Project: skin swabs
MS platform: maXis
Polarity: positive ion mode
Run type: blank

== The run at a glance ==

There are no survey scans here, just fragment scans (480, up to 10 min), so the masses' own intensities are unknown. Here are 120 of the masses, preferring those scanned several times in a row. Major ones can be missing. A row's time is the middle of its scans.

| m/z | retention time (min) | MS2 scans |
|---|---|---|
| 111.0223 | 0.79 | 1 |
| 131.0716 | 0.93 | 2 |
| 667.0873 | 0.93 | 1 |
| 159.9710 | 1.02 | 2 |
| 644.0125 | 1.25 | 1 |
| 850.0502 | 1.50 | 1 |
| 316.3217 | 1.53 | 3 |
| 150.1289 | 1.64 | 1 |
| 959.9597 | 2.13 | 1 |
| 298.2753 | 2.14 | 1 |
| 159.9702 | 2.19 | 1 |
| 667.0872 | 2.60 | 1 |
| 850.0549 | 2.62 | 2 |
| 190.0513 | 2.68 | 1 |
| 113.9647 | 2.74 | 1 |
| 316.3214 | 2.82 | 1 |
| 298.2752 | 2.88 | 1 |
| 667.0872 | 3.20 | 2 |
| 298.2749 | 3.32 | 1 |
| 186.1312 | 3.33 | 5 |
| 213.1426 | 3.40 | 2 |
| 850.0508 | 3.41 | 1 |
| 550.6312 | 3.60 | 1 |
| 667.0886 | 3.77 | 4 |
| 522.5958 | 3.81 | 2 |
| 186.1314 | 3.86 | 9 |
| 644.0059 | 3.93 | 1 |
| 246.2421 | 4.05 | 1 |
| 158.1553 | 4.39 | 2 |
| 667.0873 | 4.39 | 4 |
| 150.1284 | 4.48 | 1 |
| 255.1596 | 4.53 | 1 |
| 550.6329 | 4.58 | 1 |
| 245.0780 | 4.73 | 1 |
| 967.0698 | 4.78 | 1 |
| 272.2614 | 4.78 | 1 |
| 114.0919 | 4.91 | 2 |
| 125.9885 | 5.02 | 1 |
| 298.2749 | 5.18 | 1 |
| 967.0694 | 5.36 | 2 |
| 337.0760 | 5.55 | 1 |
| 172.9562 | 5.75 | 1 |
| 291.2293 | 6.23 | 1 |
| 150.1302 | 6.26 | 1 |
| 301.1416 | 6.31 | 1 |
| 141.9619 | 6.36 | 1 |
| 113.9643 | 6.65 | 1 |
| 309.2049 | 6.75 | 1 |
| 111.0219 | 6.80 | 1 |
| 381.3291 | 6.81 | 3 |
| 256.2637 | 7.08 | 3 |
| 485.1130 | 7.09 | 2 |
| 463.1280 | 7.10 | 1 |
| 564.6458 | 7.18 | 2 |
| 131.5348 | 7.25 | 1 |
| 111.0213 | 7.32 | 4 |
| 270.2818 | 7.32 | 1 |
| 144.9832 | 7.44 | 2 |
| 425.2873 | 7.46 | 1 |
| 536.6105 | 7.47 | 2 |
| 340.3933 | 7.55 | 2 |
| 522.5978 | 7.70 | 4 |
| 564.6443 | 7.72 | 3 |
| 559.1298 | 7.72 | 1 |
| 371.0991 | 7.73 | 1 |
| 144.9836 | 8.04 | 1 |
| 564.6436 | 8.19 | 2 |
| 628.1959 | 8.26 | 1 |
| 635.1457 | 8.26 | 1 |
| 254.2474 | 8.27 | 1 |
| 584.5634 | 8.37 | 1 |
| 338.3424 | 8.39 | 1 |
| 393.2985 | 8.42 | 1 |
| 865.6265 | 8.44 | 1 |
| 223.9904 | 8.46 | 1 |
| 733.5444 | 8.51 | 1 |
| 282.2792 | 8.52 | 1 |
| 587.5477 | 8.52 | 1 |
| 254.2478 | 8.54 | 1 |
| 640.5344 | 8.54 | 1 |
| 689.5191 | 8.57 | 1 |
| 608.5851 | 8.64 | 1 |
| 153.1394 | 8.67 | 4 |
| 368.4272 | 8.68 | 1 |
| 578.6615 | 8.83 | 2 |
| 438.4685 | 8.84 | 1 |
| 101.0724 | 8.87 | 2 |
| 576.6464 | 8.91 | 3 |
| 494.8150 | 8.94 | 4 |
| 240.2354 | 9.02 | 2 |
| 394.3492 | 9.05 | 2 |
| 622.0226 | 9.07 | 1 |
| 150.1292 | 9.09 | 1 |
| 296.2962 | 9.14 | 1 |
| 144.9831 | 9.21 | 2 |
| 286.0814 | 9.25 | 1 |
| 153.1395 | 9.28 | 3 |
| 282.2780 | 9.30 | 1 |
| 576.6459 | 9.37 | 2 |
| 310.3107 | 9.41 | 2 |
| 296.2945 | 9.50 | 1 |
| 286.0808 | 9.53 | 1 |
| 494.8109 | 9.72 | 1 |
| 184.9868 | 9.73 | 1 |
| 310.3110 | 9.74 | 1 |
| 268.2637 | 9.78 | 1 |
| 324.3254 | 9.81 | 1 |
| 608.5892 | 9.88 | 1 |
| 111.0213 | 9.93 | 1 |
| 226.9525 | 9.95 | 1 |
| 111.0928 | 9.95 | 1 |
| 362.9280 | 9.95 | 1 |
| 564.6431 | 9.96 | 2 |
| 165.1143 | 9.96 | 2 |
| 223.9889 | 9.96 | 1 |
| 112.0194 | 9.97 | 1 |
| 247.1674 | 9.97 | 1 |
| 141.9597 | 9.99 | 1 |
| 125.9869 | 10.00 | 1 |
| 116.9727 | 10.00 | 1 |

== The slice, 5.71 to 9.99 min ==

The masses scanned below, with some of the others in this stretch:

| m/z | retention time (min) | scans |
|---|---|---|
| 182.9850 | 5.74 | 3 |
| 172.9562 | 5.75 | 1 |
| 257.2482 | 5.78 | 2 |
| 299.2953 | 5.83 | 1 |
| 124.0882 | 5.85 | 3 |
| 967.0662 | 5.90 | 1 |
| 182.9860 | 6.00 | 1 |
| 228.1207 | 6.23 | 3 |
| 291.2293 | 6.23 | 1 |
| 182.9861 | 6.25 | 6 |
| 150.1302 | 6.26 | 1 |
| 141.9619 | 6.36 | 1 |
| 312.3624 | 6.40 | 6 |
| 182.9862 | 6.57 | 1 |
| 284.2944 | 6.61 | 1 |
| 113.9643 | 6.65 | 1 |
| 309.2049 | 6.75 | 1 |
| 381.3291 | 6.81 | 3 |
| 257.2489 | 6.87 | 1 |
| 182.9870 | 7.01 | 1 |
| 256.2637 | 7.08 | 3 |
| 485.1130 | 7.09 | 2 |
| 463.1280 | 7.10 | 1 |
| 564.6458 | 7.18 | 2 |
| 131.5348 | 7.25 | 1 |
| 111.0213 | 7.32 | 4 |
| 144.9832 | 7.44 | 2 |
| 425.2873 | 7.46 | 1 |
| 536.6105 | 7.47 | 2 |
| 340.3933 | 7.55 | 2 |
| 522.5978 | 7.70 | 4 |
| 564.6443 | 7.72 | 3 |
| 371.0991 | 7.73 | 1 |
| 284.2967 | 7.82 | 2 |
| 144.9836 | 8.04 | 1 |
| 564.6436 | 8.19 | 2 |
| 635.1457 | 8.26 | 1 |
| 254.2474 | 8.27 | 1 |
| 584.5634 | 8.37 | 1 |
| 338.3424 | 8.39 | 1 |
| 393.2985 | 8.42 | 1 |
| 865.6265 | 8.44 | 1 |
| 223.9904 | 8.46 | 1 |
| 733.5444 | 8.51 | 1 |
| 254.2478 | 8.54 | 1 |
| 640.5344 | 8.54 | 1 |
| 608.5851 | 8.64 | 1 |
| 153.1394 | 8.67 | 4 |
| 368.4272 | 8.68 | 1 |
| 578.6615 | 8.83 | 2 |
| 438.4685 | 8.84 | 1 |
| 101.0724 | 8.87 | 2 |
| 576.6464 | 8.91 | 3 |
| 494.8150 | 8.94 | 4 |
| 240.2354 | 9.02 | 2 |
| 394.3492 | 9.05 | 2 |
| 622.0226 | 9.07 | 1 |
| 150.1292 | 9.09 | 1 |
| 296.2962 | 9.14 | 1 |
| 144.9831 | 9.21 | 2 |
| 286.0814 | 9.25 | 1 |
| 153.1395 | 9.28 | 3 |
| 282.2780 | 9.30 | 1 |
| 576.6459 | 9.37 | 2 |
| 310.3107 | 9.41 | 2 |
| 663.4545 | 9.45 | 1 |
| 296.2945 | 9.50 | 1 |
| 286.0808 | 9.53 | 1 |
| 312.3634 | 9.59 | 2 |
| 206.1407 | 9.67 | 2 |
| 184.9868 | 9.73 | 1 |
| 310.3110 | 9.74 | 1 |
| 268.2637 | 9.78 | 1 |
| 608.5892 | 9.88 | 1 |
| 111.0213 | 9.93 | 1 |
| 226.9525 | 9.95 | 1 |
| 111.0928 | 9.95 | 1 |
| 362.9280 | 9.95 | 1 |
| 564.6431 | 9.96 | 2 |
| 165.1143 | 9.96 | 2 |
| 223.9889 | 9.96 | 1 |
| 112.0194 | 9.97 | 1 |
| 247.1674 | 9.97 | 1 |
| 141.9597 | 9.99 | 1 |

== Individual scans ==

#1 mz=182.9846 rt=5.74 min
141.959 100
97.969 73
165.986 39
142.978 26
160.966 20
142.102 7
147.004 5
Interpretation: Reads as inorganic or metal-containing ion. This scan alone may not settle the call. Estimated probability 0.78.

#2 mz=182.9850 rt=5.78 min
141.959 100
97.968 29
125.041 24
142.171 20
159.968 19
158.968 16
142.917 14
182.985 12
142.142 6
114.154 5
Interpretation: Reads as inorganic or metal-containing ion. This scan alone may not settle the call. Estimated probability 0.78.

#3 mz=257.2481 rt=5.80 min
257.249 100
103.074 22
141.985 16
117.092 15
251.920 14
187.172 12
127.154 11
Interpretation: Ion C16H33O2+, likely [M+H]+ of C16H32O2; structure open.

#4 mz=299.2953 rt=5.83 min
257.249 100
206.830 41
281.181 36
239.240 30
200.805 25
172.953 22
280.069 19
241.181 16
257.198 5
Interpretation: Best ion formula, uncertain: C19H39O2+. Much of the strong signal is not assigned to this ion.

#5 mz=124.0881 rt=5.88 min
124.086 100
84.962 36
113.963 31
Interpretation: Best ion formula, uncertain: C6H10N3+. This scan alone may not settle the call.

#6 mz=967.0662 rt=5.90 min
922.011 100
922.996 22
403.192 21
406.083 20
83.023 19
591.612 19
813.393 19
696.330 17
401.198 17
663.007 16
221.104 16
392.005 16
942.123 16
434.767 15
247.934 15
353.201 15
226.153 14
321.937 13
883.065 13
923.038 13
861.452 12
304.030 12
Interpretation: Precursor loses C2H7N to 922.011.

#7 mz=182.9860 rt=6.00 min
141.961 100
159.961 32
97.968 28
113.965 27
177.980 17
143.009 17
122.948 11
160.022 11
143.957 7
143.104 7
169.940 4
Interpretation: Reads as inorganic or metal-containing ion. This scan alone may not settle the call. Estimated probability 0.69.

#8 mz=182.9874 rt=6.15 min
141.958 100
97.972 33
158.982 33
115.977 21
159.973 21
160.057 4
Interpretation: Likely iron adduct ion: FeC5H7N2O2+. Estimated probability 0.70.

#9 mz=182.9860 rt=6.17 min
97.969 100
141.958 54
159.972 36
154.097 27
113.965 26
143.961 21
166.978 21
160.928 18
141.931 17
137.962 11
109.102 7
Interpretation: Reads as inorganic or metal-containing ion. Estimated probability 0.80.

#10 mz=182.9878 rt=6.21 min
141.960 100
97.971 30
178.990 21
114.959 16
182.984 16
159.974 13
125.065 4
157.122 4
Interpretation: Reads as inorganic or metal-containing ion. Estimated probability 0.80.

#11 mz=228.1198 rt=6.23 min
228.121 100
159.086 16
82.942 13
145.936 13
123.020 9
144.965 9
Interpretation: The ion is C9H19NNaO4+. This ion alone may not settle the call.

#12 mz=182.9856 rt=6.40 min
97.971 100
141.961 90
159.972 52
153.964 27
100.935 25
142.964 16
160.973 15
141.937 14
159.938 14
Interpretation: Likely iron adduct ion: FeC5H7N2O2+. Estimated probability 0.70.

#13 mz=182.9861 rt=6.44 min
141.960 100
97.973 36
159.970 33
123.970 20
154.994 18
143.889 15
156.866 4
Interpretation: Likely iron adduct ion: FeC5H7N2O2+. Estimated probability 0.70.

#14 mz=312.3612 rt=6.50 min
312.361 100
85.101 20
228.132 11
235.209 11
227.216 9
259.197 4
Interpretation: Best ion formula, uncertain: C21H46N+. This scan alone may not settle the call.

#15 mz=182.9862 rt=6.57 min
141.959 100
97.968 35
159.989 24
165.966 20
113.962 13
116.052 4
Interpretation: Reads as inorganic or metal-containing ion. This scan alone may not settle the call. Estimated probability 0.76.

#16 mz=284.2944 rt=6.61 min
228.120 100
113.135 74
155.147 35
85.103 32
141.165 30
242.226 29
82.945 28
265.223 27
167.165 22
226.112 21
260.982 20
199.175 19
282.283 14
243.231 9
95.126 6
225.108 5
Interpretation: Best ion formula, uncertain: C18H38NO+. Much of the strong signal is not assigned to this ion.

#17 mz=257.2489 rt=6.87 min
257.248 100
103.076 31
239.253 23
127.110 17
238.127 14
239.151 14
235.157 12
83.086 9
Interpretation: Best ion formula, uncertain: C16H33O2+.

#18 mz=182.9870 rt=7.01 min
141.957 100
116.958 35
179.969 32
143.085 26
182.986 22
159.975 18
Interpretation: Reads as inorganic or metal-containing ion. This scan alone may not settle the call. Estimated probability 0.68.

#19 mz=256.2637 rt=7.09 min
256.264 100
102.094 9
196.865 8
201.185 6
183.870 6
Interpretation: The ion is C16H34NO+. This scan alone may not settle the call.

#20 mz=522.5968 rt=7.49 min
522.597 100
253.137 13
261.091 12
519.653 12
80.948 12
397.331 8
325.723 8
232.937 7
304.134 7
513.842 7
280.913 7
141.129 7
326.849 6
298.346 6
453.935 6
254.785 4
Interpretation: Best ion formula, uncertain: C36H76N+. This scan alone may not settle the call.

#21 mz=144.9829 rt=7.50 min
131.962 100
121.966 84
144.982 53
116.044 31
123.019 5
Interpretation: Best ion formula, uncertain: C5H2N2NaS+. Much of the strong signal is not assigned to this ion.

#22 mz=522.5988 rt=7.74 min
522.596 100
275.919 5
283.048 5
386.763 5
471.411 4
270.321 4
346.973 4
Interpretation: Best ion formula, uncertain: C36H76N+. This scan alone may not settle the call.

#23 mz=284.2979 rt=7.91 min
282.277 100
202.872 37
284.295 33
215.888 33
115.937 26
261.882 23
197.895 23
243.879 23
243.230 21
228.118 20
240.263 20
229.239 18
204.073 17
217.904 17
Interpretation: Best ion formula, uncertain: C18H38NO+. This scan alone may not settle the call. Much of the strong signal is not assigned to this ion.

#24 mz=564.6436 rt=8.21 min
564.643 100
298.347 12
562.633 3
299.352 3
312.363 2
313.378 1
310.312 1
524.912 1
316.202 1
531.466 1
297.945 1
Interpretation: Ranked ion formulas (unconfirmed): C39H82N+ 0.57. Assuming C39H82N+: assigned ions: 312.363 C21H46N+, 298.347 C20H44N+.

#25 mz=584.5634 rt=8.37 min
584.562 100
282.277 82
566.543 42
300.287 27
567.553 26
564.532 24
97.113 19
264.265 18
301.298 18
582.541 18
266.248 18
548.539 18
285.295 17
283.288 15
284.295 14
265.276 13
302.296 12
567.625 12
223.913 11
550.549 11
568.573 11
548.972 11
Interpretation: Best ion formula, uncertain: C36H74NO4+. Estimated probability 0.85.
Peak assignments: 264.265 C18H34N+; 266.248 C17H32NO+; 282.277 C18H36NO+; 284.295 C18H38NO+; 300.287 C18H38NO2+; 548.539 C36H70NO2+ (loss of 2 H2O); 584.562 C36H74NO4+ precursor

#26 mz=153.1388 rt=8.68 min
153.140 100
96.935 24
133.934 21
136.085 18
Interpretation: Best ion formula, uncertain: C9H17N2+. This scan alone may not settle the call.

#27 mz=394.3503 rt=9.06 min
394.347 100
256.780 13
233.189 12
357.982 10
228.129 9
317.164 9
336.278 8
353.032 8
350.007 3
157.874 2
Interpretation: Best ion formula, uncertain: C28H44N+. This scan alone may not settle the call.

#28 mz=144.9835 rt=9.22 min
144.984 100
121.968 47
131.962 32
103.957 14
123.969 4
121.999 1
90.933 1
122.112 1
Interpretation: Likely chromium adduct ion: CrC2H7NO3+. Estimated probability 0.86.

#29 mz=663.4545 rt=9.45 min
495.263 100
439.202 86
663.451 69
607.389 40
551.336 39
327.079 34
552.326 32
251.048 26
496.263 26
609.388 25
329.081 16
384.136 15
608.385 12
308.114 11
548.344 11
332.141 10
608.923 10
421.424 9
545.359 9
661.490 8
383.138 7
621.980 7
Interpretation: Ion C42H64O4P+, likely [M+H]+ of C42H63O4P; structure open. Estimated probability 0.90.
Chance of each structure for C42H63O4P [M+H]+: Tris(2,4-di-tert-butylphenyl)phosphate, CC(C)(C)c1ccc(OP(=O)(Oc2ccc(C(C)(C)C)cc2C(C)(C)C)Oc2ccc(C(C)(C)C)cc2C(C)(C)C)c(C(C)(C)C)c1, p=0.31; other, p=0.69
Peak assignments: 383.138 C22H24O4P+; 439.202 C26H32O4P+; 495.263 C30H40O4P+ (loss of C12H24); 607.389 C38H56O4P+ (loss of C4H8); 663.451 C42H64O4P+ precursor

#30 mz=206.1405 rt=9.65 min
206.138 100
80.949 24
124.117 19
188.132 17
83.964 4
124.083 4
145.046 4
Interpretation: Best ion formula, uncertain: C9H20NO4+. This scan alone may not settle the call.

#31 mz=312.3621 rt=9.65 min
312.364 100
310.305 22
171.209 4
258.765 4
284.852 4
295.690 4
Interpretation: Best ion formula, uncertain: C21H46N+.

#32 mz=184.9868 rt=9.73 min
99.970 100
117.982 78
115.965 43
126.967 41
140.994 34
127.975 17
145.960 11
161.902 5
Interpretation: Reads as inorganic or metal-containing ion. This scan alone may not settle the call. Estimated probability 0.73.

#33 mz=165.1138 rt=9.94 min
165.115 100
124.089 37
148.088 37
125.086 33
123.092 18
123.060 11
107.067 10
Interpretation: The ion is C8H13N4+. This scan alone may not settle the call.

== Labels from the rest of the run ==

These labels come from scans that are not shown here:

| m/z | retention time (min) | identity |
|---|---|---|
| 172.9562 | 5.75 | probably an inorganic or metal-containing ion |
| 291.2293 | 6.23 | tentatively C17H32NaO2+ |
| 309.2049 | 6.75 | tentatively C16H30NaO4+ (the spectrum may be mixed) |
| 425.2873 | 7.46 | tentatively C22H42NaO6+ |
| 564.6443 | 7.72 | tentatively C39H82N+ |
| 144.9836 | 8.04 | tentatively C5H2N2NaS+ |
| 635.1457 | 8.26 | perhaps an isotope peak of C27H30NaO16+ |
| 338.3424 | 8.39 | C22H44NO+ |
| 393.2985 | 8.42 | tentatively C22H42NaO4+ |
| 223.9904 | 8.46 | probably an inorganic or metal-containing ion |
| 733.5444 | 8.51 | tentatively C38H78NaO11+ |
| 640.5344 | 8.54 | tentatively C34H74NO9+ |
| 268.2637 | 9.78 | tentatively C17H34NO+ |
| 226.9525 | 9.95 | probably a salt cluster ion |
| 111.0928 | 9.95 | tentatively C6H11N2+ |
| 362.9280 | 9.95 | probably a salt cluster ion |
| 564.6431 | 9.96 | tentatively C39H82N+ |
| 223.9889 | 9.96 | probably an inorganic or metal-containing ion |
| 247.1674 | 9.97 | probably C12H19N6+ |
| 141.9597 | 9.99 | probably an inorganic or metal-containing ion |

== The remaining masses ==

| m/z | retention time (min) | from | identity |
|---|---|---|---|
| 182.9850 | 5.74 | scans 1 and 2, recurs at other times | probably an inorganic or metal-containing ion (perhaps background, or a peak's tail) |
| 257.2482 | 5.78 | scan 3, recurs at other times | probably C16H32O2 [M+H]+ (perhaps background, or a peak's tail) |
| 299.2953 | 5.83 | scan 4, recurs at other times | tentatively C19H39O2+ (the spectrum may be mixed) (perhaps background, or a peak's tail) |
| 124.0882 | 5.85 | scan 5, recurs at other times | tentatively C6H10N3+ (perhaps background, or a peak's tail) |
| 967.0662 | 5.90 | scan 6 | unassigned |
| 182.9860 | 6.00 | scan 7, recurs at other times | probably an inorganic or metal-containing ion (perhaps background, or a peak's tail) |
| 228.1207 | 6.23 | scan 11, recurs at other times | probably C9H19NNaO4+ (perhaps background, or a peak's tail) |
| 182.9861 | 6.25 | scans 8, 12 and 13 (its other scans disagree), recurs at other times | probably an iron adduct ion (perhaps background, or a peak's tail) |
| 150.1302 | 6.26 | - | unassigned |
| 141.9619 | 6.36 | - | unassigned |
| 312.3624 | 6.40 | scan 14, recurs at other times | tentatively C21H46N+ (perhaps background, or a peak's tail) |
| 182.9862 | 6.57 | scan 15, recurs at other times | probably an inorganic or metal-containing ion (perhaps background, or a peak's tail) |
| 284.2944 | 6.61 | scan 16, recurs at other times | tentatively C18H38NO+ (the spectrum may be mixed) (perhaps background, or a peak's tail) |
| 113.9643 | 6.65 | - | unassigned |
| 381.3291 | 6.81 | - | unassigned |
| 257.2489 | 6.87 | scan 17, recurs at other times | tentatively C16H33O2+ (perhaps background, or a peak's tail) |
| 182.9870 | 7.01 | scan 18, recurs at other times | probably an inorganic or metal-containing ion (perhaps background, or a peak's tail) |
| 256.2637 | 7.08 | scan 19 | probably C16H34NO+ |
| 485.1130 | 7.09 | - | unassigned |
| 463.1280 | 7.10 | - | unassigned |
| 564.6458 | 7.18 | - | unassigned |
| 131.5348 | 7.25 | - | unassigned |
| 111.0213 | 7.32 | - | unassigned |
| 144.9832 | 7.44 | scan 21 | tentatively C5H2N2NaS+ (the spectrum may be mixed) |
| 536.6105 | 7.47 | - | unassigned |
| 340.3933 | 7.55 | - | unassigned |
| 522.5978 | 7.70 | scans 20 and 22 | tentatively C36H76N+ |
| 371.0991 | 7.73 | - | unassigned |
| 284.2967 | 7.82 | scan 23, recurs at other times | tentatively C18H38NO+ (the spectrum may be mixed) (perhaps background, or a peak's tail) |
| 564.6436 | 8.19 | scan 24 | unassigned |
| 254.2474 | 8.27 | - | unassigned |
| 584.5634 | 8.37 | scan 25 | tentatively C36H74NO4+ |
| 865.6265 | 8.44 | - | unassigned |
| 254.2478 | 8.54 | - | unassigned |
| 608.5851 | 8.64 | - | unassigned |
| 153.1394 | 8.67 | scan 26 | tentatively C9H17N2+ |
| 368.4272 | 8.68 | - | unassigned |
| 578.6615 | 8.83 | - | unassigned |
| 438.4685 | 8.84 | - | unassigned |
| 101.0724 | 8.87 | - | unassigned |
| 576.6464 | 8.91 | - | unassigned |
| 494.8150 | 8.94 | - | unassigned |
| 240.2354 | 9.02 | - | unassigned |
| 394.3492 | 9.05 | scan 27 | tentatively C28H44N+ |
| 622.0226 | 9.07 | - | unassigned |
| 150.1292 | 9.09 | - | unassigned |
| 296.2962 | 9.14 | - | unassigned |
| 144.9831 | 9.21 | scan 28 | probably a chromium adduct ion |
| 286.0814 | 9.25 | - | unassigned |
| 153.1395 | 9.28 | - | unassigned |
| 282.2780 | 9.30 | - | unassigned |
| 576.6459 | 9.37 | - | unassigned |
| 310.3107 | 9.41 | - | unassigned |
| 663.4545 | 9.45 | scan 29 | probably C42H63O4P [M+H]+ |
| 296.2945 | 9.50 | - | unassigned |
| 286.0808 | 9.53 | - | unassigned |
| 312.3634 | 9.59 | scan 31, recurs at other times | tentatively C21H46N+ (perhaps background, or a peak's tail) |
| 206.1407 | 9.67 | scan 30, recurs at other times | tentatively C9H20NO4+ (perhaps background, or a peak's tail) |
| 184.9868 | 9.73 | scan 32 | probably an inorganic or metal-containing ion |
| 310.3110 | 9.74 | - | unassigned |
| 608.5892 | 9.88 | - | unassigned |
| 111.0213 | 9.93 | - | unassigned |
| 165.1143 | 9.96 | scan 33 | probably C8H13N4+ |
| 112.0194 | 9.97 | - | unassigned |